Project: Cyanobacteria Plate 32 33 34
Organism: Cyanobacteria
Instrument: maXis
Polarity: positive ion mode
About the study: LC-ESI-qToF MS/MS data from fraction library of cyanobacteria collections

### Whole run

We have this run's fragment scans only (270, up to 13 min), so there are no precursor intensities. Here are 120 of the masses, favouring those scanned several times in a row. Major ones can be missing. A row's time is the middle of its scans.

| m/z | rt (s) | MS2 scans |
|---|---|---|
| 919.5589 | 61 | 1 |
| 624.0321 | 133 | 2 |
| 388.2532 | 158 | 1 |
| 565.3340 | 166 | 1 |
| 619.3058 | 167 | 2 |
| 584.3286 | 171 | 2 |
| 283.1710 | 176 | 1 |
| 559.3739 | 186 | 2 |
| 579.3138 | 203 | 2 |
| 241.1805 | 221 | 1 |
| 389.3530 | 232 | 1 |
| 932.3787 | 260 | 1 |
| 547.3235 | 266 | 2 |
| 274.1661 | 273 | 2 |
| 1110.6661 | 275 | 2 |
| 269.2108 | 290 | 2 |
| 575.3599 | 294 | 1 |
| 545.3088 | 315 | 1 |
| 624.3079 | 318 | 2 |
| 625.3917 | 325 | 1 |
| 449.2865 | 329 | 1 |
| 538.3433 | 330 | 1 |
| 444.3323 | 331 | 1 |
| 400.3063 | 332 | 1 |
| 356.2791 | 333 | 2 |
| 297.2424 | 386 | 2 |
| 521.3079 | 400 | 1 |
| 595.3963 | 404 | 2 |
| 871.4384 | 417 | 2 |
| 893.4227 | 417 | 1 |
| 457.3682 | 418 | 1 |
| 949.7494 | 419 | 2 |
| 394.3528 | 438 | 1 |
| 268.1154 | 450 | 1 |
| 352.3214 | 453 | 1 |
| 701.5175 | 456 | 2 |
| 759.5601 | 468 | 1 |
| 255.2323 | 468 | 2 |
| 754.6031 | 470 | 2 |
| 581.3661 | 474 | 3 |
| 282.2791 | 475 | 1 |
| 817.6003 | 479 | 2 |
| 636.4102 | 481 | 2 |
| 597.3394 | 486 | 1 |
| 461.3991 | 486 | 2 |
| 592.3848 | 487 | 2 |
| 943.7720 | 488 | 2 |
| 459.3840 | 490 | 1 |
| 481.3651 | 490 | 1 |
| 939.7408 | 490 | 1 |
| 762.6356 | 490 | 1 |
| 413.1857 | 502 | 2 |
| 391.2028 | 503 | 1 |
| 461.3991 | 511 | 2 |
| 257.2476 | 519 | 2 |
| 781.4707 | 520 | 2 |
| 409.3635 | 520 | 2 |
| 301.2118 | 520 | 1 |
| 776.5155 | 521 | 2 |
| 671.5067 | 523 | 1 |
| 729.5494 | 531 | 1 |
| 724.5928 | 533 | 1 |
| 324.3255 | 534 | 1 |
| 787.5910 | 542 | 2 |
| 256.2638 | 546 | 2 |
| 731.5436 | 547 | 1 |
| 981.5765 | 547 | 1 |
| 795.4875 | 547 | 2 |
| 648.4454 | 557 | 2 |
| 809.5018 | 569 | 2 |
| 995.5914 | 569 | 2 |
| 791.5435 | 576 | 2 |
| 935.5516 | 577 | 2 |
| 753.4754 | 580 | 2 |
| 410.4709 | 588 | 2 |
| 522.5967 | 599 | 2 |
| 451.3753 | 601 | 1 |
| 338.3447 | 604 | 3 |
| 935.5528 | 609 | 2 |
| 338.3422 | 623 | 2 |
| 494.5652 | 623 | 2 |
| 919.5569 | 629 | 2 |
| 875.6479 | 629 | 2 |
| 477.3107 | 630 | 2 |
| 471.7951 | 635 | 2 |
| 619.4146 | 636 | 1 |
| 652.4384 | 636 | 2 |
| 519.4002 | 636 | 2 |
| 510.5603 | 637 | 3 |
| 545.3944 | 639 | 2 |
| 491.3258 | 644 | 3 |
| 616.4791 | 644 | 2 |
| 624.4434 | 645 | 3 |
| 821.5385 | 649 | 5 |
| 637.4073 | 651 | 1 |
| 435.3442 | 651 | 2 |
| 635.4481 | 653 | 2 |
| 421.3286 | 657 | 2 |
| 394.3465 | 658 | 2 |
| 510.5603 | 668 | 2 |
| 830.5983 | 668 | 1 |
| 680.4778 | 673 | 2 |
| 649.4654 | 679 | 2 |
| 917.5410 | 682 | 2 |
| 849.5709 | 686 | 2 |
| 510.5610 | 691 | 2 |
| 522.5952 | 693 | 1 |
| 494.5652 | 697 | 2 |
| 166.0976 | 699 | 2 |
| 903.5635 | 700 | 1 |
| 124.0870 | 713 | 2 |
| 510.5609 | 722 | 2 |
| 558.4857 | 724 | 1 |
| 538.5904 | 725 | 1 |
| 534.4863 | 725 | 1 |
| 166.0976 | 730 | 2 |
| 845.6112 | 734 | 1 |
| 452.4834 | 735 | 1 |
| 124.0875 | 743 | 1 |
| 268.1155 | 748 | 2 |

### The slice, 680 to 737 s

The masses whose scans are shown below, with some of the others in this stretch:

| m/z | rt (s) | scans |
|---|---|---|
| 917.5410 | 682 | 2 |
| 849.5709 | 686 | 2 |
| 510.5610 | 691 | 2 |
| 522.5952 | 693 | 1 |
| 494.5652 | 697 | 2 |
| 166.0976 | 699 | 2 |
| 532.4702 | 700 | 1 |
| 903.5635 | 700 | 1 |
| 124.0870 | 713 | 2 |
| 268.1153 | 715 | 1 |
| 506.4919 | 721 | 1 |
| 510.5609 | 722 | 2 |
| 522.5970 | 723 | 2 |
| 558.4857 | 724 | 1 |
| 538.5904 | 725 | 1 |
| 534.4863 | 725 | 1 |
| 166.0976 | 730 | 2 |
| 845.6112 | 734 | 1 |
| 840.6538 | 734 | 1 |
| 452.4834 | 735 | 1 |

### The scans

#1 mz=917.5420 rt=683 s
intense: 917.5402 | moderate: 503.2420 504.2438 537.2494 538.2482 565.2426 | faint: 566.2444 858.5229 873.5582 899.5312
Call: Losses from the precursor: H2O to 899.5312.

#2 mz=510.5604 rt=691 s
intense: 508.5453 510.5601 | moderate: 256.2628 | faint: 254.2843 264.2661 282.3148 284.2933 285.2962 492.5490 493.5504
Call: The ion is C34H72NO+.

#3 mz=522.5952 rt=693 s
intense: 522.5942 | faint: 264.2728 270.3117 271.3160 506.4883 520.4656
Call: The ion is C36H76N+. This scan alone may not settle the call.

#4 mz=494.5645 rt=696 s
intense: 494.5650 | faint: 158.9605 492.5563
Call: The ion is C34H72N+. This scan alone may not settle the call.

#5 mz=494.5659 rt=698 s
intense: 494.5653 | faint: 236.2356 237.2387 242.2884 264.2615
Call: Ion formula probably C34H72N+.

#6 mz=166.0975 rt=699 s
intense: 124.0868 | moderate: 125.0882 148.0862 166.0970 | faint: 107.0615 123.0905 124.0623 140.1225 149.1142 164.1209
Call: Likely formula C8H11N3O ([M+H]+, ion C8H12N3O+).
Assigned peaks: m/z 123.0905 C7H11N2+ loss of HNCO; m/z 124.0868 C6H10N3+ loss of C2H2O; m/z 148.0862 C8H10N3+ loss of H2O; m/z 166.0970 C8H12N3O+ precursor

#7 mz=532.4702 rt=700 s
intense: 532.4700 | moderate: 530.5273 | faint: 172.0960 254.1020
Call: The ion is C32H63NNaO3+. Another ion of the same compound would help confirm this.

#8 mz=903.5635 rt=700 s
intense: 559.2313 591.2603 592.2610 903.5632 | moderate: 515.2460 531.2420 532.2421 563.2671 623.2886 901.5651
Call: Ion formula probably C55H75N4O7+. Likely class: Tetrapyrroles and derivatives.
Assigned peaks: m/z 531.2420 C33H31N4O3+; m/z 532.2421 C30H34N3O6+; m/z 563.2671 C34H35N4O4+; m/z 591.2603 C35H35N4O5+; m/z 623.2886 C36H39N4O6+; m/z 903.5632 C55H75N4O7+ precursor

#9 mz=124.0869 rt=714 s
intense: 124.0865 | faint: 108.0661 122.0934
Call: The ion is C6H10N3+. This scan alone may not settle the call.

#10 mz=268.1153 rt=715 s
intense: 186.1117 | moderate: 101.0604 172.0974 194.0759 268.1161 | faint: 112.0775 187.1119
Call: Likely formula C11H19NO5 ([M+Na]+, ion C11H19NNaO5+). Likely class: Carboxylic acids and derivatives.
Assigned peaks: m/z 101.0604 C5H9O2+; m/z 172.0974 C8H14NO3+ loss of C3H5NaO2; m/z 186.1117 C9H16NO3+ loss of C2H3NaO2; m/z 268.1161 C11H19NNaO5+ precursor
Chance of each structure for C11H19NO5 [M+Na]+: 11% CCC(=O)OCCN(CCOC(C)=O)C(C)=O (in silico); 9% 2-[formyl(2-propanoyloxyethyl)amino]ethyl propanoate, CCC(=O)OCCN(C=O)CCOC(=O)CC; 80% not listed

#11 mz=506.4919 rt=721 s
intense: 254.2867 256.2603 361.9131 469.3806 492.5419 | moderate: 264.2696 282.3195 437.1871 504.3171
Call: Ion formula probably C33H64NO2+. This scan alone may not settle the call. Much of the strong signal is not assigned to this ion.

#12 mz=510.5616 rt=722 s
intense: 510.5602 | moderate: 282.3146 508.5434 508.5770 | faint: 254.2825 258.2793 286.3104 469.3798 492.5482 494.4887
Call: Likely formula C34H71NO ([M+H]+, ion C34H72NO+).

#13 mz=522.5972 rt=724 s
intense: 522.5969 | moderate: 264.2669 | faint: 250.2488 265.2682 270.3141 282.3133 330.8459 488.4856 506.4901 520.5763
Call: The ion is C36H76N+.

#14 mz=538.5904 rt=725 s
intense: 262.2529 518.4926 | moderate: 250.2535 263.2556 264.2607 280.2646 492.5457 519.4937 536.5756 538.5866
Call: Losses from the precursor: C2H6O to 492.5457.

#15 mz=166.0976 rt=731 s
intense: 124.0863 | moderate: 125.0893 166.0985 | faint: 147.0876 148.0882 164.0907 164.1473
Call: Likely formula C8H11N3O ([M+H]+, ion C8H12N3O+). This scan alone may not settle the call.
Assigned peaks: m/z 124.0863 C6H10N3+ loss of C2H2O; m/z 166.0985 C8H12N3O+ precursor

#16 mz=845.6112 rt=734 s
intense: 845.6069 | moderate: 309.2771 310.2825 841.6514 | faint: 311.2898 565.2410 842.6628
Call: Ion formula probably C48H86NaO10+. Another ion of the same compound would help confirm this.

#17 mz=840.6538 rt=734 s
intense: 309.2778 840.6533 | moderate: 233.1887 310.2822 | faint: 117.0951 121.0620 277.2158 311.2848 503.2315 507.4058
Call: Likely formula C48H86O10 ([M+NH4]+, ion C48H90NO10+).
Assigned peaks: m/z 233.1887 C16H25O+; m/z 277.2158 C18H29O2+; m/z 309.2778 C20H37O2+; m/z 507.4058 C31H55O5+; m/z 840.6533 C48H90NO10+ precursor
Chance of each structure for C48H86O10 [M+NH4]+: 22% CCCCCCCCC=CCCCCCCCC(=O)OCCOCCOCCOCCOCCOCCOCCOCCOc1ccc(CCCCCCCC)cc1 (in silico); 78% not listed

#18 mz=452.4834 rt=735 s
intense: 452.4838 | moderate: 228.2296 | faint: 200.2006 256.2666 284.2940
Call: The ion is C30H62NO+. This scan alone may not settle the call.

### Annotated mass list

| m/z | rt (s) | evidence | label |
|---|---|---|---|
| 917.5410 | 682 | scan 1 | unknown |
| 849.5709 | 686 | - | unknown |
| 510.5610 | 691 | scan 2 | probably C34H72NO+ |
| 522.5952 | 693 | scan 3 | probably C36H76N+ |
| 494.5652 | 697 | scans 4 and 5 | probably C34H72N+ |
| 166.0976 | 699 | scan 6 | probably C8H11N3O [M+H]+ |
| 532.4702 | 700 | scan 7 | probably C32H63NNaO3+ |
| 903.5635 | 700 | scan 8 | tentatively C55H75N4O7+ |
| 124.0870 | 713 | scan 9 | probably C6H10N3+ |
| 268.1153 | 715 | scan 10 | probably C11H19NO5 [M+Na]+ |
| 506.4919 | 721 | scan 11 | tentatively C33H64NO2+ (the spectrum may be mixed) |
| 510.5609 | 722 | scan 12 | probably C34H71NO [M+H]+ |
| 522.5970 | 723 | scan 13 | probably C36H76N+ |
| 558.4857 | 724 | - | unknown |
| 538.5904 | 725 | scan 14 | unknown |
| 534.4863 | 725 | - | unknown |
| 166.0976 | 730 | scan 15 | probably C8H11N3O [M+H]+ |
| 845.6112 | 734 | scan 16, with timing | probably [M+Na]+ of the molecule that gives 840.6538 (C48H86O10) |
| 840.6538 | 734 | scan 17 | probably C48H86O10 [M+NH4]+ |
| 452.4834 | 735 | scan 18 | probably C30H62NO+ |

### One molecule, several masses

- At 734 s, 2 masses probably come from one molecule, C48H86O10: 840.6538 [M+NH4]+ and 845.6112 [M+Na]+.